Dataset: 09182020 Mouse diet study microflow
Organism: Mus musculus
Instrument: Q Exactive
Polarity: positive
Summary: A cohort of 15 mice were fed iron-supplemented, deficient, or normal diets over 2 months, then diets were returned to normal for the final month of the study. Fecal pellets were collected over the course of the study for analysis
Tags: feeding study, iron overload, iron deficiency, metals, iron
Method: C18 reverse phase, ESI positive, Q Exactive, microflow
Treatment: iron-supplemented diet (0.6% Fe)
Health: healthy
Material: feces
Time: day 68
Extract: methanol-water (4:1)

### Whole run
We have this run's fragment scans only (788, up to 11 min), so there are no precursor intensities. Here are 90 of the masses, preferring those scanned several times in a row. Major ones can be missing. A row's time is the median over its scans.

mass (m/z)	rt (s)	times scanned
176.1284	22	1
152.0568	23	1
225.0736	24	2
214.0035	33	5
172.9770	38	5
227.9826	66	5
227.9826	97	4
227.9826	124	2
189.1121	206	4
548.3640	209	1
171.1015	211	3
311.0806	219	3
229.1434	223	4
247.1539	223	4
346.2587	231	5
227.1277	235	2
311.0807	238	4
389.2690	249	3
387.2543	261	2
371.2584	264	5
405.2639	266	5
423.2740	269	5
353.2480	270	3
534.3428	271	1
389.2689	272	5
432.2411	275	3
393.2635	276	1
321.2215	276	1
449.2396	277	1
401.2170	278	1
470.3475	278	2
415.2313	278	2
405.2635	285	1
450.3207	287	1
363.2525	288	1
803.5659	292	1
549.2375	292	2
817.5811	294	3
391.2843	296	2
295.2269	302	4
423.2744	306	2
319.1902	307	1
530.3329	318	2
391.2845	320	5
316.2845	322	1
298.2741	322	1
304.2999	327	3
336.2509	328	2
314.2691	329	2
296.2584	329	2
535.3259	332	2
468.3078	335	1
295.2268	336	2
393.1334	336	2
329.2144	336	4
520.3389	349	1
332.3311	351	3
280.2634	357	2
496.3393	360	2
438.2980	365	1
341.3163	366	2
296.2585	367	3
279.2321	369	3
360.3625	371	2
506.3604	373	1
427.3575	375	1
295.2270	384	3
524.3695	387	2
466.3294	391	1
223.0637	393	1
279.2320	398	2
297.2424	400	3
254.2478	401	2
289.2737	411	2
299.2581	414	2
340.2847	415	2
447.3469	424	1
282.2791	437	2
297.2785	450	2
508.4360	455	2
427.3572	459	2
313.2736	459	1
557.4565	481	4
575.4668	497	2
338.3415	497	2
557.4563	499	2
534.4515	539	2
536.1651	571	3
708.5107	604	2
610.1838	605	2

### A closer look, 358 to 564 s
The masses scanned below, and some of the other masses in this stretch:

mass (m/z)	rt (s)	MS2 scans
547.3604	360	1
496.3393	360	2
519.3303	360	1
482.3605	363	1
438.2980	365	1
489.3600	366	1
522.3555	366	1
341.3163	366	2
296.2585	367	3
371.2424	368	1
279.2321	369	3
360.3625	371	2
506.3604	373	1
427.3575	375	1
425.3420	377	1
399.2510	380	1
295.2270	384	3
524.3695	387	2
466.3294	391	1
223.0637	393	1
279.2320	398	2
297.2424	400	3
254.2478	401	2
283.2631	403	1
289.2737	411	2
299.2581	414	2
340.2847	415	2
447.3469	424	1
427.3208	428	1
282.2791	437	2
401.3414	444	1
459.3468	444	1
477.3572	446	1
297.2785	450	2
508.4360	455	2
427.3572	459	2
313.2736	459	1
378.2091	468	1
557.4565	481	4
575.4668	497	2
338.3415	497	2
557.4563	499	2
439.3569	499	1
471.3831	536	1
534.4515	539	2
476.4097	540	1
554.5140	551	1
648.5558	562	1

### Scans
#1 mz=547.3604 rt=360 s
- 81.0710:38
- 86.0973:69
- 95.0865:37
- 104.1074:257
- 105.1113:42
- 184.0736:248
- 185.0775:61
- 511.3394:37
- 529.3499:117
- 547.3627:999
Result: Neutral losses: H2O to 529.3499, 2 H2O to 511.3394. Fragments with one fitting formula: 104.1074 C5H14NO+. Possible markers: 104.1074 (choline).

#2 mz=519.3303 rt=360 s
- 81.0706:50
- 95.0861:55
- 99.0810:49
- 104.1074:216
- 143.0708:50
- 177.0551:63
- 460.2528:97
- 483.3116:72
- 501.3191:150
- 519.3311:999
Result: Neutral losses: 2 H2O to 483.3116. Fragments with one fitting formula: 143.0708 C7H11O3+, 104.1074 C5H14NO+, 99.0810 C6H11O+, 95.0861 C7H11+, 81.0706 C6H9+. Possible markers: 104.1074 (choline).

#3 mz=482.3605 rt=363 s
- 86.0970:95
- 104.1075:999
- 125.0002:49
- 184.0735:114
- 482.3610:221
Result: Probably LPC O-16:0, C24H52NO6P, as [M+H]+. (p = 0.84).
Assigned peaks:
  482.3610: C24H53NO6P+ (precursor)
  184.0735: C5H15NO4P+
  125.0002: C2H6O4P+
  104.1075: C5H14NO+
  86.0970: C5H12N+

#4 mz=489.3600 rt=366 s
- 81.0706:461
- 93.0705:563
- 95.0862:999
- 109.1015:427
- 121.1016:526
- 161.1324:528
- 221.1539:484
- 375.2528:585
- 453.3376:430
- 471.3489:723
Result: Fragments with one fitting formula: 161.1324 C12H17+, 109.1015 C8H13+, 95.0862 C7H11+, 93.0705 C7H9+, 81.0706 C6H9+.

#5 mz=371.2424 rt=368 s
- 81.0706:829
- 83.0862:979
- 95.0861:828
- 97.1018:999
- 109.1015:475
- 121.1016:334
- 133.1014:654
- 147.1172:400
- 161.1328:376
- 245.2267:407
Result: Likely formula C20H34O6 ([M+H]+, ion C20H35O6+). A better scan would help confirm this. (p = 0.74).
Assigned peaks:
  245.2267: C18H29+ (C2H6O6 lost)
  161.1328: C12H17+
  147.1172: C11H15+
  109.1015: C8H13+
  97.1018: C7H13+
  95.0861: C7H11+
  83.0862: C6H11+
  81.0706: C6H9+

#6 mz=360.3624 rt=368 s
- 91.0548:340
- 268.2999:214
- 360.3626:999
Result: Cetalkonium, CCCCCCCCCCCCCCCC[N+](C)(C)Cc1ccccc1 or a close isomer (C25H46N, [M]+). (p = 0.94). Likely class: Benzene and substituted derivatives.
Assigned peaks:
  360.3626: C25H46N+ (precursor)
  268.2999: C18H38N+ (C7H8 lost)
  91.0548: C7H7+

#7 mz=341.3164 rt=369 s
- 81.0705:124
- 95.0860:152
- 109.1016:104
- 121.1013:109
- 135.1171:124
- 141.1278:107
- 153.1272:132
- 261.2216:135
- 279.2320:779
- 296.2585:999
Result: Neutral losses: C2H7N to 296.2585. Fragments with one fitting formula: 141.1278 C9H17O+, 109.1016 C8H13+, 95.0860 C7H11+, 81.0705 C6H9+. Candidate ion formulas, none certain: C20H41N2O2+ 0.46.

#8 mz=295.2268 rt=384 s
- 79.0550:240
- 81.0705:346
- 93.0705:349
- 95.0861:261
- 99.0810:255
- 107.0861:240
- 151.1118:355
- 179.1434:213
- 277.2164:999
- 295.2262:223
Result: Likely formula C18H30O3 ([M+H]+, ion C18H31O3+). (p = 0.97). Likely class: Fatty Acyls.
Assigned peaks:
  295.2262: C18H31O3+ (precursor)
  277.2164: C18H29O2+ (H2O lost)
  179.1434: C12H19O+ (C6H12O2 lost)
  151.1118: C10H15O+ (C8H16O2 lost)
  107.0861: C8H11+ (C10H20O3 lost)
  99.0810: C6H11O+ (C12H20O2 lost)
  95.0861: C7H11+
  93.0705: C7H9+
  81.0705: C6H9+
  79.0550: C6H7+

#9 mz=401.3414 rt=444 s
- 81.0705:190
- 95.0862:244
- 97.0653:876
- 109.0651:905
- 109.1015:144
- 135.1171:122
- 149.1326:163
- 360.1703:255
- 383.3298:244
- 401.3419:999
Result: Likely formula C27H44O2 ([M+H]+, ion C27H45O2+). (p = 0.90). Likely class: Steroids and steroid derivatives.
Assigned peaks:
  401.3419: C27H45O2+ (precursor)
  149.1326: C11H17+
  109.1015: C8H13+
  109.0651: C7H9O+
  97.0653: C6H9O+
  95.0862: C7H11+
  81.0705: C6H9+
Possible structures for C27H44O2 [M+H]+ (probability):
  CC(C)CC(O)CC(C)C1CCC2C3CCC4=CC(=O)CCC4(C)C3CCC12C (0.07)
  3-oxocholest-4-en-26-ol, CC(CO)CCCC(C)C1CCC2C3CCC4=CC(=O)CCC4(C)C3CCC12C (0.06)
  CC(C)C(=O)CCC(C)C1CCC2C3CCC4=C(O)CCCC4(C)C3CCC12C (0.05)
  other (0.82)

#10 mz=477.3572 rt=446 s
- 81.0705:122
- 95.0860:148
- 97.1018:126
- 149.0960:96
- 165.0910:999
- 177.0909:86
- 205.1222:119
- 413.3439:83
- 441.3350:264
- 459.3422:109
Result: Likely formula C29H48O5 ([M+H]+, ion C29H49O5+). (p = 0.95). Likely class: Prenol lipids.
Assigned peaks:
  205.1222: C13H17O2+
  177.0909: C11H13O2+
  165.0910: C10H13O2+
  149.0960: C10H13O+
  97.1018: C7H13+
  95.0860: C7H11+
  81.0705: C6H9+
Possible structures for C29H48O5 [M+H]+ (probability):
  CC1=C(C)C(=O)C(CCC(C)(O)CCCC(C)CCCC(C)CCCC(C)C(=O)O)=C(C)C1=O (0.12)
  Cc1c(C)c2c(c(C)c1O)C=CC(C)(CCCC(CO)CCCC(CO)CCCC(C)CO)O2 (0.04)
  Cc1c(C)c2c(c(C)c1O)CC(O)C(C)(CCCC(C)CCCC(C)CCCC(C)C(=O)O)O2 (in silico) (0.03)
  Cc1c(C)c2c(c(C)c1O)CCC(C)(CCCC(C)CCCC(C)(O)CCCC(C)C(=O)O)O2 (in silico) (0.03)
  other (0.78)

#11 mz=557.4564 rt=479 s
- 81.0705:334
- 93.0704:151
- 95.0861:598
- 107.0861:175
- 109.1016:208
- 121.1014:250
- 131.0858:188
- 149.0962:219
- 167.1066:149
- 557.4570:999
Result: Ion formula C36H61O4+; adduct and structure open. (p = 1.00). Likely class: Fatty Acyls.
Assigned peaks:
  557.4570: C36H61O4+ (precursor)
  167.1066: C10H15O2+
  149.0962: C10H13O+
  131.0858: C10H11+
  109.1016: C8H13+
  107.0861: C8H11+
  95.0861: C7H11+
  93.0704: C7H9+
  81.0705: C6H9+

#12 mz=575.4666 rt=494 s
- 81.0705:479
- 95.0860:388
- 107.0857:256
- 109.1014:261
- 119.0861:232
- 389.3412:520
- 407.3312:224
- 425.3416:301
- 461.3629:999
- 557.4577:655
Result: Level 4: C36H63O5+.
Assigned peaks:
  557.4577: C36H61O4+ (H2O lost)
  461.3629: C29H49O4+ (C7H14O lost)
  389.3412: C26H45O2+ (C10H18O3 lost)
  119.0861: C9H11+
  109.1014: C8H13+
  107.0857: C8H11+
  95.0860: C7H11+
  81.0705: C6H9+

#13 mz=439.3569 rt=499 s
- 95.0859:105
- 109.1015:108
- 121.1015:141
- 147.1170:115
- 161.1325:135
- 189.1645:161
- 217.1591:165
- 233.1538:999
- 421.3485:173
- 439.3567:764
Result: Ion formula C30H47O2+; adduct and structure open. (p = 1.00). Likely class: Prenol lipids.
Assigned peaks:
  439.3567: C30H47O2+ (precursor)
  421.3485: C30H45O+ (H2O lost)
  233.1538: C15H21O2+
  217.1591: C15H21O+
  189.1645: C14H21+
  161.1325: C12H17+
  147.1170: C11H15+
  109.1015: C8H13+
  95.0859: C7H11+
Possible structures for C30H46O2 [M+H]+ (probability):
  Olean-12-ene-3,11-dione, CC1(C)CCC2(C)CCC3(C)C(=CC(=O)C4C5(C)CCC(=O)C(C)(C)C5CCC43C)C2C1 (0.06)
  CC1=CCC2(C)CCC3(C)C(=CC(=O)C4C5(C)CCC(O)C(C)(C)C5CCC43C)C2C1C (0.06)
  other (0.88)

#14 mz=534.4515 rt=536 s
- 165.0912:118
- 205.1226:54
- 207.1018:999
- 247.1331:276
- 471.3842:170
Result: Ion formula C33H60NO4+; adduct and structure open. (p = 0.99). Likely class: Prenol lipids.
Assigned peaks:
  471.3842: C31H51O3+
  247.1331: C15H19O3+
  207.1018: C12H15O3+
  205.1226: C13H17O2+
  165.0912: C10H13O2+

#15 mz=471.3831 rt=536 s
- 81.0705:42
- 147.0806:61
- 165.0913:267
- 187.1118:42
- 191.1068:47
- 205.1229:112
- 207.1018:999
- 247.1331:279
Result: Ion formula C31H51O3+; adduct and structure open. (p = 1.00). Likely class: Prenol lipids.
Assigned peaks:
  247.1331: C15H19O3+
  207.1018: C12H15O3+
  205.1229: C13H17O2+
  191.1068: C12H15O2+
  187.1118: C13H15O+
  165.0913: C10H13O2+
  147.0806: C10H11O+
  81.0705: C6H9+

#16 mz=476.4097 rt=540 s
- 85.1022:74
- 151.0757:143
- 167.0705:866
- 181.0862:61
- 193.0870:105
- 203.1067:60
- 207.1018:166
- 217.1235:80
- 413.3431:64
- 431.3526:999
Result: Level 4: C30H53NO3 | [M+H]+.
Assigned peaks:
  431.3526: C28H47O3+ (C2H7N lost)
  413.3431: C28H45O2+
  217.1235: C14H17O2+
  207.1018: C12H15O3+
  203.1067: C13H15O2+
  193.0870: C11H13O3+
  181.0862: C10H13O3+
  167.0705: C9H11O3+
  151.0757: C9H11O2+
  85.1022: C6H13+

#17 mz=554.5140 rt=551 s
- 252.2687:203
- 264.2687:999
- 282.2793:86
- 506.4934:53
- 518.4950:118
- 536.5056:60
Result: Likely formula C34H67NO4 ([M+H]+, ion C34H68NO4+). (p = 0.97). Likely class: Sphingolipids.
Assigned peaks:
  536.5056: C34H66NO3+ (H2O lost)
  518.4950: C34H64NO2+ (2 H2O lost)
  506.4934: C33H64NO2+ (CH4O2 lost)
  282.2793: C18H36NO+
  264.2687: C18H34N+
  252.2687: C17H34N+

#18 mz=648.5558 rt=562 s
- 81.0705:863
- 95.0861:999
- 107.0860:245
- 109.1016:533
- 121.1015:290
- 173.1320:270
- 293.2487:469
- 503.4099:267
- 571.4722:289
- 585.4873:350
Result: Tentative composition C40H74NO5+.
Assigned peaks:
  585.4873: C38H65O4+
  571.4722: C37H63O4+
  503.4099: C32H55O4+ (C8H19NO lost)
  293.2487: C19H33O2+
  173.1320: C13H17+
  109.1016: C8H13+
  107.0860: C8H11+
  95.0861: C7H11+
  81.0705: C6H9+

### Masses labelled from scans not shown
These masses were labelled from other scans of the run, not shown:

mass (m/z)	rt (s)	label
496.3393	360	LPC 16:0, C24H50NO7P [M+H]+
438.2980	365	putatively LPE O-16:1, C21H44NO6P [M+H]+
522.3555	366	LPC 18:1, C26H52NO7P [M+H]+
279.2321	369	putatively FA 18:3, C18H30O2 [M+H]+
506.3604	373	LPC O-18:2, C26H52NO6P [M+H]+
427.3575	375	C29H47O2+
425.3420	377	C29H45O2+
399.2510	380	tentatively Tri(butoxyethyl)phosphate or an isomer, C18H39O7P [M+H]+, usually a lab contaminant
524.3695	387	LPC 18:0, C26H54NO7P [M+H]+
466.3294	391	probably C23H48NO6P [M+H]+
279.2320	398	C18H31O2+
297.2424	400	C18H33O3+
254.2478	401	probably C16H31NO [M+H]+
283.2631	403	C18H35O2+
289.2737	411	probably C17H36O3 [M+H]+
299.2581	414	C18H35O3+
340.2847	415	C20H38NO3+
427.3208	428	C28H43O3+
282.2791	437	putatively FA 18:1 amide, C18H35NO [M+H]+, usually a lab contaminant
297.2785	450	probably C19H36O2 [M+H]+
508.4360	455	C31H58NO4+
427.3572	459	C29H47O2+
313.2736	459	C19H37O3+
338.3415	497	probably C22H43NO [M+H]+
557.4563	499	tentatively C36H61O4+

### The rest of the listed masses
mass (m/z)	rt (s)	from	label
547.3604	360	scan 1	unlabelled
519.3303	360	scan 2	unlabelled
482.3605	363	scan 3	likely LPC O-16:0, C24H52NO6P [M+H]+
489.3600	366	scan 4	unlabelled
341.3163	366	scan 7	unlabelled
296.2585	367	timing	probably [M+NH4]+ of the molecule that gives 279.2321 (putatively FA 18:3)
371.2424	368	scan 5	probably C20H34O6 [M+H]+
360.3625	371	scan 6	Cetalkonium or an isomer, C25H46N [M]+, usually a lab contaminant
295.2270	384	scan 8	probably C18H30O3 [M+H]+
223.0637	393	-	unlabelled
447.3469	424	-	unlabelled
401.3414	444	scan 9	probably C27H44O2 [M+H]+
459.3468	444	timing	probably [M+H-H2O]+ of the molecule that gives 477.3572 (C29H48O5)
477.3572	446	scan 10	probably C29H48O5 [M+H]+
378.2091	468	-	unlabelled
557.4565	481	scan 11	C36H61O4+
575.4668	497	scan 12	C36H63O5+
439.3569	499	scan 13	C30H47O2+
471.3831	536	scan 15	C31H51O3+
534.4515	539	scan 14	C33H60NO4+
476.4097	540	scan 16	probably C30H53NO3 [M+H]+
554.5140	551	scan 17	probably C34H67NO4 [M+H]+
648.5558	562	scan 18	tentatively C40H74NO5+

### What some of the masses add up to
- At 369 s, 2 masses probably come from one molecule, putatively FA 18:3 (C18H30O2): 279.2321 [M+H]+ and 296.2585 [M+NH4]+.
- At 446 s, 2 masses probably come from one molecule, C29H48O5: 477.3572 [M+H]+ and 459.3468 [M+H-H2O]+.